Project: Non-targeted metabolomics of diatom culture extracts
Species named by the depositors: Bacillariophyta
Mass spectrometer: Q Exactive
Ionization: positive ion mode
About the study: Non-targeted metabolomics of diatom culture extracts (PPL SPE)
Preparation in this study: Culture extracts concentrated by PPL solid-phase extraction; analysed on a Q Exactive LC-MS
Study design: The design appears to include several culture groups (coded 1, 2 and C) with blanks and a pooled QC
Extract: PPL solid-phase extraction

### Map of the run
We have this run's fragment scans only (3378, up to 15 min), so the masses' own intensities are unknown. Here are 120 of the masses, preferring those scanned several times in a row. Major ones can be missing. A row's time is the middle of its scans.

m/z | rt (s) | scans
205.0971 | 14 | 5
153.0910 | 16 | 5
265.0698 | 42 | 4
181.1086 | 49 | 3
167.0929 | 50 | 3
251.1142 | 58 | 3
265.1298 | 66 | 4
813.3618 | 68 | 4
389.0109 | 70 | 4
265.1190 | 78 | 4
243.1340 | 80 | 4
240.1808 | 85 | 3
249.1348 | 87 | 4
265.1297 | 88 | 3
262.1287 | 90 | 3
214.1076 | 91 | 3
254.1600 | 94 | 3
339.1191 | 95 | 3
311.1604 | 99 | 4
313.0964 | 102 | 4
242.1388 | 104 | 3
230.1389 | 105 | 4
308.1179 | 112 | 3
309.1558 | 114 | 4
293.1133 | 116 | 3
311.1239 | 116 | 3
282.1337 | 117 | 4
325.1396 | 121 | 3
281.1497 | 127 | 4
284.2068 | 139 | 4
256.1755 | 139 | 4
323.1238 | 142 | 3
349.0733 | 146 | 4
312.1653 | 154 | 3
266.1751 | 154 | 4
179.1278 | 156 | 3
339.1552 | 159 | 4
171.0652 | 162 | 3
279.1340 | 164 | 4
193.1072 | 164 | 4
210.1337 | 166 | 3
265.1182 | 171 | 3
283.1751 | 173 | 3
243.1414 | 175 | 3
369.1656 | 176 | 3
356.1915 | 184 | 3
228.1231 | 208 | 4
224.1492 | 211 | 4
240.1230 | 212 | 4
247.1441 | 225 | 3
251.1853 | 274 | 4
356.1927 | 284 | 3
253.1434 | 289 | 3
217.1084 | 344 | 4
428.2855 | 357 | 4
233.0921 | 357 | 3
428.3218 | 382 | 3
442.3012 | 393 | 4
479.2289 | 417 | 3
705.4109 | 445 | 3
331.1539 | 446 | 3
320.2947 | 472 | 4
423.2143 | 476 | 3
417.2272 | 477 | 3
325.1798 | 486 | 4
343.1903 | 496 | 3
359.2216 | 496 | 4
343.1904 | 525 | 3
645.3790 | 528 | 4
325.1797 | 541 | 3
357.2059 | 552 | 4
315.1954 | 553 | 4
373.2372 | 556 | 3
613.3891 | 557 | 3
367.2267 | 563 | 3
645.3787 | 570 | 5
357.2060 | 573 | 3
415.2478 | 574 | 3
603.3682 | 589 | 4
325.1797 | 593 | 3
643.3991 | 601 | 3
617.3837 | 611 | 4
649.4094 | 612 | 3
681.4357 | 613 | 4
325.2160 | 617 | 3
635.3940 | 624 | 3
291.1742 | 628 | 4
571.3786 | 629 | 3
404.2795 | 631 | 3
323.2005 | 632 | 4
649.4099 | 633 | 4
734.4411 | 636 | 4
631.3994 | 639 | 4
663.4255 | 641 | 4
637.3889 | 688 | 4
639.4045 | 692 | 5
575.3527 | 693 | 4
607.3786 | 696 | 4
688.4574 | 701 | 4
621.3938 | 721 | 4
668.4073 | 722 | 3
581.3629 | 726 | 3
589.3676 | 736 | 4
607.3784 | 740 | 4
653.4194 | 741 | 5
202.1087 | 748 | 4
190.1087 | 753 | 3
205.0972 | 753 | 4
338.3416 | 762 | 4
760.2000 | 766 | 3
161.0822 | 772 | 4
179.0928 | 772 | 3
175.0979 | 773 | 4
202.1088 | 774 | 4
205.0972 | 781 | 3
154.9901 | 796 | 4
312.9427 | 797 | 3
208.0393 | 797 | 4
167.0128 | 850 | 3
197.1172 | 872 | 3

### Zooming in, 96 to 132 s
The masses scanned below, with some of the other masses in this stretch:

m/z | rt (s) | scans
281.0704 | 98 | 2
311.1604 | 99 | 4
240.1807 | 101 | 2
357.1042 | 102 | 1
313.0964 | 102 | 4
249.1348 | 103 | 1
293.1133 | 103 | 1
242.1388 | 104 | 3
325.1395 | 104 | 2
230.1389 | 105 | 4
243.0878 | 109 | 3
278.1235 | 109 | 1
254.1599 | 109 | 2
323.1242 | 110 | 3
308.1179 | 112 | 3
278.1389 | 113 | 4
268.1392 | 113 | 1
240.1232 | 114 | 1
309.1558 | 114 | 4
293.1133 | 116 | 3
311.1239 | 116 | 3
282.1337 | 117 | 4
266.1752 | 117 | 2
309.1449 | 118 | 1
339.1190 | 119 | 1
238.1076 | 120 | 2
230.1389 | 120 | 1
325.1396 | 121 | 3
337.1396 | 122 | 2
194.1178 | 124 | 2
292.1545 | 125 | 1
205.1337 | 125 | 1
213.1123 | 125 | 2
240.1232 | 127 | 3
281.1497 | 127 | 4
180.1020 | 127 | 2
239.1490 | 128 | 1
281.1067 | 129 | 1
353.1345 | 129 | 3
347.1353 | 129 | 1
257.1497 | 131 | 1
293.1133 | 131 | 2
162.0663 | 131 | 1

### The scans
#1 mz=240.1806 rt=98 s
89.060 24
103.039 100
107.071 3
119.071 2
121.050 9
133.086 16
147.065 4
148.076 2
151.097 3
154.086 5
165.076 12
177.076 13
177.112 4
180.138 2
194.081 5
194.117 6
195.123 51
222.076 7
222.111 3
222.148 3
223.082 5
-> C10H26NO5+; most likely C10H22O5 as [M+NH4]+. No structure assigned. Estimated probability 0.81.
Peak assignments:
  89.060 = C4H9O2+
  103.039 = C4H7O3+
  121.050 = C4H9O4+
  195.123 = C8H19O5+ (loss of C2H7N)

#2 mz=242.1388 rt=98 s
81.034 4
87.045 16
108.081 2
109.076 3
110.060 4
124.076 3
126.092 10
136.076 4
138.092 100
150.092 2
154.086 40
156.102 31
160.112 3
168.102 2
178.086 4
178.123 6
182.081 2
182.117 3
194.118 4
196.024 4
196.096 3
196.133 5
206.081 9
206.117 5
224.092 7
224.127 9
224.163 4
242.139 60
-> C12H20NO4+; most likely C12H19NO4 as [M+H]+. No structure assigned. Estimated probability 0.90.
Peak assignments:
  81.034 = C5H5O+
  87.045 = C4H7O2+
  126.092 = C7H12NO+
  138.092 = C8H12NO+
  154.086 = C8H12NO2+ (loss of C4H8O2)
  156.102 = C8H14NO2+ (loss of C4H6O2)
  178.123 = C11H16NO+ (loss of CH2O2 + H2O)
  196.133 = C11H18NO2+ (loss of CH2O2)
  206.117 = C12H16NO2+ (loss of 2 H2O)
  224.127 = C12H18NO3+ (loss of H2O)
  242.139 = C12H20NO4+ precursor

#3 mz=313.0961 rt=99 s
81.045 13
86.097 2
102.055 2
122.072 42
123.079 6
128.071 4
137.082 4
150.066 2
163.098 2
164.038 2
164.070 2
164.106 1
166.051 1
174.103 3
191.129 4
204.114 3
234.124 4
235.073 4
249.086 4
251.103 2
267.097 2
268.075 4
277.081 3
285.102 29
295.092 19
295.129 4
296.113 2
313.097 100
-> Mass differences fit CO to 285.102, CH3NO to 268.075. Small ions: 174.103 C10H12N3+, 137.082 C6H9N4+, 128.071 C6H10NO2+, 122.072 C6H8N3+. No formula scored well. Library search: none.

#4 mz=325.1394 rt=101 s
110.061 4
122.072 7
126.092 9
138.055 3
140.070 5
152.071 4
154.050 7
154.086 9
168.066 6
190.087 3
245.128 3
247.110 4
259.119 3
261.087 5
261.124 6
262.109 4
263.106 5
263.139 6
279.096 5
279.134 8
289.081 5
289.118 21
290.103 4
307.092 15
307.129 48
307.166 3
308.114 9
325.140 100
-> The ion is C15H21N2O6+. A better scan would help confirm this. Estimated probability 0.90.
Peak assignments:
  110.061 = C6H8NO+
  126.092 = C7H12NO+
  138.055 = C7H8NO2+
  140.070 = C7H10NO2+
  152.071 = C8H10NO2+
  154.050 = C7H8NO3+
  154.086 = C8H12NO2+
  168.066 = C8H10NO3+
  190.087 = C11H12NO2+
  245.128 = C14H17N2O2+ (loss of CH4O4)
  259.119 = C12H19O6+ (loss of C3H2N2)
  261.087 = C13H13N2O4+
  261.124 = C14H17N2O3+ (loss of CH2O2 + H2O)
  262.109 = C14H16NO4+ (loss of CH5NO2)
  263.139 = C14H19N2O3+ (loss of CH2O3)
  279.134 = C14H19N2O4+ (loss of CH2O2)
  289.118 = C15H17N2O4+ (loss of 2 H2O)
  290.103 = C15H16NO5+ (loss of H2O + NH3)
  307.129 = C15H19N2O5+ (loss of H2O)
  325.140 = C15H21N2O6+ precursor

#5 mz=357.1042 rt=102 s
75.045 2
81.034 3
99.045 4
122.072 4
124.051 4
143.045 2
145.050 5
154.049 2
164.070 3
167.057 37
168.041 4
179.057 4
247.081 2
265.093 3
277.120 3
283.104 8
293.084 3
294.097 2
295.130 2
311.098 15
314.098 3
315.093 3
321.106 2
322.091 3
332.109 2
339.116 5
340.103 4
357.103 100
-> Mass differences fit CH2O2 to 311.098, C2H2O3 to 283.104. Tentative formulas, best first: C13H17N4O8+, score 0.76. If right, neutral C13H16N4O8, [M+H]+. Assuming C13H17N4O8+: fragments: 314.098 C12H16N3O7+, 311.098 C12H15N4O6+, 283.104 C11H15N4O5+, 265.093 C11H13N4O4+, 247.081 C10H15O7+, 179.057 C7H7N4O2+, 168.041 C6H6N3O3+, 167.057 C6H7N4O2+, 164.070 C9H10NO2+, 154.049 C7H8NO3+, 145.050 C6H9O4+, 143.045 C5H7N2O3+, 124.051 C5H6N3O+, 122.072 C6H8N3+, 99.045 C5H7O2+, 81.034 C5H5O+, 75.045 C3H7O2+. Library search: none.

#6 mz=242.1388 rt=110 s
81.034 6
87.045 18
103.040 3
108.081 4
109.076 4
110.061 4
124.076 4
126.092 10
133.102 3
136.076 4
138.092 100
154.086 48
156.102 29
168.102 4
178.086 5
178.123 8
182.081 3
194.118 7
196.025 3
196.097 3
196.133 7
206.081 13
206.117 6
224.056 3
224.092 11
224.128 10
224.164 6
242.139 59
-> C12H20NO4+; most likely C12H19NO4 as [M+H]+. No structure assigned. Estimated probability 0.90.
Peak assignments:
  81.034 = C5H5O+
  87.045 = C4H7O2+
  126.092 = C7H12NO+
  136.076 = C8H10NO+
  138.092 = C8H12NO+
  154.086 = C8H12NO2+ (loss of C4H8O2)
  156.102 = C8H14NO2+ (loss of C4H6O2)
  178.086 = C10H12NO2+
  178.123 = C11H16NO+ (loss of CH2O2 + H2O)
  194.118 = C11H16NO2+ (loss of CH4O2)
  196.133 = C11H18NO2+ (loss of CH2O2)
  206.117 = C12H16NO2+ (loss of 2 H2O)
  224.128 = C12H18NO3+ (loss of H2O)
  242.139 = C12H20NO4+ precursor

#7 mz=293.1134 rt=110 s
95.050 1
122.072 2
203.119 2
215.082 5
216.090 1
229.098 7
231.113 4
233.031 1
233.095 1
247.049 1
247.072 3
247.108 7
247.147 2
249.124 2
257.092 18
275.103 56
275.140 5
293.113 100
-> The ion is C14H17N2O5+. Estimated probability 1.00.
Peak assignments:
  215.082 = C12H11N2O2+ (loss of C2H6O3)
  229.098 = C13H13N2O2+ (loss of CH2O2 + H2O)
  231.113 = C13H15N2O2+ (loss of CH2O3)
  247.072 = C12H11N2O4+ (loss of C2H6O)
  247.108 = C13H15N2O3+ (loss of CH2O2)
  257.092 = C14H13N2O3+ (loss of 2 H2O)
  275.103 = C14H15N2O4+ (loss of H2O)
  293.113 = C14H17N2O5+ precursor

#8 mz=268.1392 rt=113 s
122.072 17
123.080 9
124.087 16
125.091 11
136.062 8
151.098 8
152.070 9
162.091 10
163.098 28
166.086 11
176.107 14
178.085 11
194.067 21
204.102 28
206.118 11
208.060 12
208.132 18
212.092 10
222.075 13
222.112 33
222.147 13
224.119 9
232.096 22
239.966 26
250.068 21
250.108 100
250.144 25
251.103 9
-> Ion formula probably C10H22NO7+. The call may need more than this one scan.

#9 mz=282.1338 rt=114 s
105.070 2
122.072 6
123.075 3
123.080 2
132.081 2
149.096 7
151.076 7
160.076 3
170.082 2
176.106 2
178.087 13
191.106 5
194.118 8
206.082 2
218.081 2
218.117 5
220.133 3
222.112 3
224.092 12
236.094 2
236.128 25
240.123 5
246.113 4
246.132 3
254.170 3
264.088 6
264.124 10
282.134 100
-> C14H20NO5+; most likely C14H19NO5 as [M+H]+. No structure assigned. Estimated probability 0.92.
Peak assignments:
  105.070 = C8H9+
  132.081 = C9H10N+
  151.076 = C9H11O2+
  160.076 = C10H10NO+
  170.082 = C8H12NO3+
  176.106 = C11H14NO+
  178.087 = C10H12NO2+
  191.106 = C12H15O2+ (loss of C2H5NO3)
  194.118 = C11H16NO2+ (loss of C3H4O3)
  206.082 = C11H12NO3+ (loss of C3H8O2)
  218.081 = C12H12NO3+
  218.117 = C13H16NO2+ (loss of CH2O2 + H2O)
  220.133 = C13H18NO2+ (loss of CH2O3)
  222.112 = C12H16NO3+ (loss of C2H4O2)
  224.092 = C11H14NO4+ (loss of C3H6O)
  236.128 = C13H18NO3+ (loss of CH2O2)
  240.123 = C12H18NO4+ (loss of C2H2O)
  246.113 = C14H16NO3+ (loss of 2 H2O)
  264.124 = C14H18NO4+ (loss of H2O)
  282.134 = C14H20NO5+ precursor
Ranked candidates for C14H19NO5 [M+H]+:
  0.22 CC(=O)C=CC=C(C)C1CNC(C(=O)O)C1CC(=O)O (in silico)
  0.78 something else

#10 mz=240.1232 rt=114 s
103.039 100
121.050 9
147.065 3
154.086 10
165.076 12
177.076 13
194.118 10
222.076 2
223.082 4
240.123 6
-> The ion is C12H18NO4+. Estimated probability 1.00.
Peak assignments:
  103.039 = C4H7O3+
  121.050 = C4H9O4+
  154.086 = C8H12NO2+ (loss of C4H6O2)
  194.118 = C11H16NO2+ (loss of CH2O2)
  240.123 = C12H18NO4+ precursor

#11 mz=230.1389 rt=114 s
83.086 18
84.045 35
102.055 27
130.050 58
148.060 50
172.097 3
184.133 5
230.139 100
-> C11H19NO4, [M+H]+, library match (level 2). SMILES O=C(O)CCC(NC1CCCCC1)C(=O)O A positional isomer or stereoisomer could give the same spectrum.
Peak assignments:
  83.086 = C6H11+ from *C1CCCCC1
  84.045 = C4H6NO+
  102.055 = C4H8NO2+
  130.050 = C5H8NO3+
  148.060 = C5H10NO4+ from *NC(CCC(=O)O)C(=O)O
  184.133 = C10H18NO2+ (loss of CH2O2)
  230.139 = C11H20NO4+ precursor

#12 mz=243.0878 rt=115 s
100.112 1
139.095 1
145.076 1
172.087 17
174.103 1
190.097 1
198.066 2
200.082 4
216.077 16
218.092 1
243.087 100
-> Level 2: lumichrome | C12H10N4O2 | [M+H]+ | Cc1cc2nc3nc(O)nc(O)c3nc2cc1C Stereochemistry is not determined. Class: Pteridines and derivatives.
Peak assignments:
  172.087 = C10H10N3+ (loss of C2HNO2)
  198.066 = C11H8N3O+ (loss of CH3NO)
  200.082 = C11H10N3O+ (loss of HNCO)
  216.077 = C11H10N3O2+ (loss of HCN)
  243.087 = C12H11N4O2+ precursor

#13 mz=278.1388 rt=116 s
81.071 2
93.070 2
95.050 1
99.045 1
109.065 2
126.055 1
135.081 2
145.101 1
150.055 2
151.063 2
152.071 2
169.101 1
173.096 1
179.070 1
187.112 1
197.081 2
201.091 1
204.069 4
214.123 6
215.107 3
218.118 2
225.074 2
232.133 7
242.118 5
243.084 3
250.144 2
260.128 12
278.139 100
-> C15H20NO4+; most likely C15H19NO4 as [M+H]+. No structure assigned. Estimated probability 0.71.
Peak assignments:
  81.071 = C6H9+
  93.070 = C7H9+
  95.050 = C6H7O+
  99.045 = C5H7O2+
  109.065 = C7H9O+
  126.055 = C6H8NO2+
  150.055 = C8H8NO2+
  151.063 = C8H9NO2+•
  152.071 = C8H10NO2+
  169.101 = C13H13+
  173.096 = C12H13O+
  179.070 = C10H11O3+ (loss of C5H9NO)
  187.112 = C13H15O+ (loss of C2H5NO3)
  197.081 = C10H13O4+ (loss of C5H7N)
  201.091 = C13H13O2+ (loss of C2H7NO2)
  214.123 = C14H16NO+ (loss of CH2O2 + H2O)
  215.107 = C14H15O2+ (loss of CH5NO2)
  218.118 = C13H16NO2+ (loss of C2H4O2)
  232.133 = C14H18NO2+ (loss of CH2O2)
  242.118 = C15H16NO2+ (loss of 2 H2O)
  250.144 = C14H20NO3+ (loss of CO)
  260.128 = C15H18NO3+ (loss of H2O)
  278.139 = C15H20NO4+ precursor
Ranked candidates for C15H19NO4 [M+H]+:
  0.08 Pinthunamide, CC(=CC(=O)CC12C(=O)OC3(C)CCC1CC32)C(N)=O
  0.06 Inactone, CC1C=C(C(=O)CC2CC(=O)N=C(O)C2)C(=O)C(C)C1
  0.03 Hirsutuminoid C, CC1(C(=O)O)CC2CC3C(=O)C(N)=C(C=O)C3(C)C2C1
  0.83 something else

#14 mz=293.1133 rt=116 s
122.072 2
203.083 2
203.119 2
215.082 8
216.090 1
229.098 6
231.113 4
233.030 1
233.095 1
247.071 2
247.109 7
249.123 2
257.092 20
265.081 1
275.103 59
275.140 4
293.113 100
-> The ion is C14H17N2O5+. Estimated probability 1.00.
Peak assignments:
  215.082 = C12H11N2O2+ (loss of C2H6O3)
  229.098 = C13H13N2O2+ (loss of CH2O2 + H2O)
  231.113 = C13H15N2O2+ (loss of CH2O3)
  247.109 = C13H15N2O3+ (loss of CH2O2)
  257.092 = C14H13N2O3+ (loss of 2 H2O)
  275.103 = C14H15N2O4+ (loss of H2O)
  293.113 = C14H17N2O5+ precursor

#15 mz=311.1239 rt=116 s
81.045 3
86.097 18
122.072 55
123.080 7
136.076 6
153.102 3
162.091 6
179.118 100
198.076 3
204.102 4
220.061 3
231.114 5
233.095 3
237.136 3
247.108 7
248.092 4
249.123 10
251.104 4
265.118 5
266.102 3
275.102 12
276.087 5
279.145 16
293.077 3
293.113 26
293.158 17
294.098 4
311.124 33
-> C14H19N2O6+; most likely C14H18N2O6 as [M+H]+. No structure assigned. Estimated probability 0.97.
Peak assignments:
  86.097 = C5H12N+
  136.076 = C8H10NO+
  162.091 = C10H12NO+
  179.118 = C10H15N2O+
  231.114 = C13H15N2O2+ (loss of CH4O4)
  247.108 = C13H15N2O3+ (loss of CH2O2 + H2O)
  248.092 = C13H14NO4+ (loss of CH5NO2)
  249.123 = C13H17N2O3+ (loss of CH2O3)
  265.118 = C13H17N2O4+ (loss of CH2O2)
  275.102 = C14H15N2O4+ (loss of 2 H2O)
  276.087 = C14H14NO5+ (loss of H2O + NH3)
  293.113 = C14H17N2O5+ (loss of H2O)
  294.098 = C14H16NO6+ (loss of NH3)
  311.124 = C14H19N2O6+ precursor

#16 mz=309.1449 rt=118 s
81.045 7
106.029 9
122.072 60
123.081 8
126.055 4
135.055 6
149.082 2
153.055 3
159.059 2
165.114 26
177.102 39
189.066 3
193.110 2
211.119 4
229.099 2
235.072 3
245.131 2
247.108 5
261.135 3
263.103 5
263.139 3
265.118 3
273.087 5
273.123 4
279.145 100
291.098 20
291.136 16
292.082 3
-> Mass differences fit C5H8O4 to 177.102. Small ions: 165.114 C8H13N4+, 122.072 C6H8N3+. No formula scored well. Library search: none.

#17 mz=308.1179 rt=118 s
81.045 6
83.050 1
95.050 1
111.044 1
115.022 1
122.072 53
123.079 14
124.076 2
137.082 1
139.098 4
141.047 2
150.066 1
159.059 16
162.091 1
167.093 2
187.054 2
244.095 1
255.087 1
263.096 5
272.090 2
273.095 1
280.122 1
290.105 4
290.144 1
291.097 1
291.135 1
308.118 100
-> The ion is C13H18N5O2S+. Estimated probability 0.91.
Peak assignments:
  81.045 = C4H5N2+
  122.072 = C6H8N3+
  139.098 = C6H11N4+
  159.059 = C6H11N2OS+
  167.093 = C7H11N4O+
  187.054 = C7H11N2O2S+
  263.096 = C12H15N4OS+ (loss of CH3NO)
  308.118 = C13H18N5O2S+ precursor

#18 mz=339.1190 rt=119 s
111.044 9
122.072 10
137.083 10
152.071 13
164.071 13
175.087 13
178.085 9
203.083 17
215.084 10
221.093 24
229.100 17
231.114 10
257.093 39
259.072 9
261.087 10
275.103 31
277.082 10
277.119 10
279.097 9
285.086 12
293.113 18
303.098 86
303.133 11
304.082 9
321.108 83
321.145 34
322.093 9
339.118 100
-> C15H19N2O7+; most likely C15H18N2O7 as [M+H]+. No structure assigned. Estimated probability 0.71.
Peak assignments:
  111.044 = C6H7O2+
  152.071 = C8H10NO2+
  164.071 = C9H10NO2+
  175.087 = C10H11N2O+
  203.083 = C11H11N2O2+
  221.093 = C11H13N2O3+
  257.093 = C14H13N2O3+
  259.072 = C13H11N2O4+
  261.087 = C13H13N2O4+ (loss of C2H6O3)
  275.103 = C14H15N2O4+ (loss of CH2O2 + H2O)
  277.082 = C13H13N2O5+ (loss of C2H6O2)
  277.119 = C14H17N2O4+ (loss of CH2O3)
  279.097 = C13H15N2O5+ (loss of C2H4O2)
  285.086 = C15H13N2O4+ (loss of 3 H2O)
  293.113 = C14H17N2O5+ (loss of CH2O2)
  303.098 = C15H15N2O5+ (loss of 2 H2O)
  304.082 = C15H14NO6+ (loss of H2O + NH3)
  321.108 = C15H17N2O6+ (loss of H2O)
  322.093 = C15H16NO7+ (loss of NH3)
  339.118 = C15H19N2O7+ precursor

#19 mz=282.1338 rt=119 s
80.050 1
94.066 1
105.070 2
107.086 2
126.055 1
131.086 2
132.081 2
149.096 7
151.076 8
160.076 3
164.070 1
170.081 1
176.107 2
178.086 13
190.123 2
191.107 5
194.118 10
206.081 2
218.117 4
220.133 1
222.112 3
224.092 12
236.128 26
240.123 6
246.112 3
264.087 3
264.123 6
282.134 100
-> C14H20NO5+; most likely C14H19NO5 as [M+H]+. No structure assigned. Estimated probability 0.95. Likely class: Carboxylic acids and derivatives.
Peak assignments:
  80.050 = C5H6N+
  94.066 = C6H8N+
  105.070 = C8H9+
  107.086 = C8H11+
  126.055 = C6H8NO2+
  131.086 = C10H11+
  132.081 = C9H10N+
  151.076 = C9H11O2+
  160.076 = C10H10NO+
  164.070 = C9H10NO2+
  170.081 = C8H12NO3+
  176.107 = C11H14NO+
  178.086 = C10H12NO2+
  190.123 = C12H16NO+ (loss of C2H4O4)
  191.107 = C12H15O2+ (loss of C2H5NO3)
  194.118 = C11H16NO2+ (loss of C3H4O3)
  206.081 = C11H12NO3+ (loss of C3H8O2)
  218.117 = C13H16NO2+ (loss of CH2O2 + H2O)
  220.133 = C13H18NO2+ (loss of CH2O3)
  222.112 = C12H16NO3+ (loss of C2H4O2)
  224.092 = C11H14NO4+ (loss of C3H6O)
  236.128 = C13H18NO3+ (loss of CH2O2)
  240.123 = C12H18NO4+ (loss of C2H2O)
  246.112 = C14H16NO3+ (loss of 2 H2O)
  264.123 = C14H18NO4+ (loss of H2O)
  282.134 = C14H20NO5+ precursor
Ranked candidates for C14H19NO5 [M+H]+:
  0.22 CC(=O)C=CC=C(C)C1CNC(C(=O)O)C1CC(=O)O (in silico)
  0.78 something else

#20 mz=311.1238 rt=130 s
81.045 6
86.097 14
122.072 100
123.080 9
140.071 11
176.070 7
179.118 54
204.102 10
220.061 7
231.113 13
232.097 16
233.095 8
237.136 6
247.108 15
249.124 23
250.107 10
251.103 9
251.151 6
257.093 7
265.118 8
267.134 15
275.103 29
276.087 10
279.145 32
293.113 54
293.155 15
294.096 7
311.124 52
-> C14H19N2O6+; most likely C14H18N2O6 as [M+H]+. No structure assigned. Estimated probability 0.95.
Peak assignments:
  81.045 = C4H5N2+
  86.097 = C5H12N+
  140.071 = C7H10NO2+
  176.070 = C10H10NO2+
  179.118 = C10H15N2O+
  204.102 = C12H14NO2+
  220.061 = C11H10NO4+ (loss of C3H9NO2)
  231.113 = C13H15N2O2+ (loss of CH4O4)
  232.097 = C13H14NO3+ (loss of CH5NO3)
  247.108 = C13H15N2O3+ (loss of CH2O2 + H2O)
  249.124 = C13H17N2O3+ (loss of CH2O3)
  250.107 = C13H16NO4+ (loss of CH3NO2)
  251.103 = C12H15N2O4+ (loss of C2H4O2)
  257.093 = C14H13N2O3+ (loss of 3 H2O)
  265.118 = C13H17N2O4+ (loss of CH2O2)
  267.134 = C13H19N2O4+ (loss of CO2)
  275.103 = C14H15N2O4+ (loss of 2 H2O)
  276.087 = C14H14NO5+ (loss of H2O + NH3)
  293.113 = C14H17N2O5+ (loss of H2O)
  311.124 = C14H19N2O6+ precursor

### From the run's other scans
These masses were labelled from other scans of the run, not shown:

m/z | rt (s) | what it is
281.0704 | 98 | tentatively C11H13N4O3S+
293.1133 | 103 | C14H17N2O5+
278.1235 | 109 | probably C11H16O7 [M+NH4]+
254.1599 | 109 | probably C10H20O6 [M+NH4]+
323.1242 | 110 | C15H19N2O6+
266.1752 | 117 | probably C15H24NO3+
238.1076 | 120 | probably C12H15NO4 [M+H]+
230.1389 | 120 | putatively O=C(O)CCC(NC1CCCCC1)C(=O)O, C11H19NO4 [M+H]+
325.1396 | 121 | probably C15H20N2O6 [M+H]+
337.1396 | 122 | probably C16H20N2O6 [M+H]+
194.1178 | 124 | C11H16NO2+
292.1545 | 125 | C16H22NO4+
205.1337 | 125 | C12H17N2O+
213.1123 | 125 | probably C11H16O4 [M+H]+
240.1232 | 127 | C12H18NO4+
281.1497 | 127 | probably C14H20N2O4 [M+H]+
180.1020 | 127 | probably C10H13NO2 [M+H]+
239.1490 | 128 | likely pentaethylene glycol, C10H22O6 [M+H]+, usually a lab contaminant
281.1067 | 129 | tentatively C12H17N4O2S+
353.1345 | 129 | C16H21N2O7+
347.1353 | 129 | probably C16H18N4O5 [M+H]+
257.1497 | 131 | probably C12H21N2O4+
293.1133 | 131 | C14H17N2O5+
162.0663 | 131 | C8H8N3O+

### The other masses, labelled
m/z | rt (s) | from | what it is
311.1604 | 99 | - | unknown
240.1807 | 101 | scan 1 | probably C10H22O5 [M+NH4]+
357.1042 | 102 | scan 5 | unknown
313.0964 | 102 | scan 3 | unknown
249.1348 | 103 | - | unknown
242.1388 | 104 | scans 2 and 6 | probably C12H19NO4 [M+H]+
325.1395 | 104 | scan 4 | probably C15H21N2O6+
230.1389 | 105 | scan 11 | putatively O=C(O)CCC(NC1CCCCC1)C(=O)O, C11H19NO4 [M+H]+
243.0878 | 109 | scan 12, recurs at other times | putatively lumichrome, C12H10N4O2 [M+H]+ (perhaps background, or a peak's tail)
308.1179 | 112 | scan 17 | C13H18N5O2S+
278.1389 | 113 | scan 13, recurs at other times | probably C15H19NO4 [M+H]+ (perhaps background, or a peak's tail)
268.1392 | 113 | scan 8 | tentatively C10H22NO7+
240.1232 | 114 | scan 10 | C12H18NO4+
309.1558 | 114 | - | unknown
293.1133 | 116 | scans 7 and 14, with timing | probably [M+H-H2O]+ of the molecule that gives 311.1239 (C14H18N2O6)
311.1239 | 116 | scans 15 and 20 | probably C14H18N2O6 [M+H]+
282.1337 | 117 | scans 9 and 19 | probably C14H19NO5 [M+H]+
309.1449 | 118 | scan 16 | unknown
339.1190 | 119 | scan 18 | probably C15H18N2O7 [M+H]+

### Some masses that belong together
- At 116 s, 2 masses probably come from one molecule, C14H18N2O6: 311.1239 [M+H]+ and 293.1133 [M+H-H2O]+.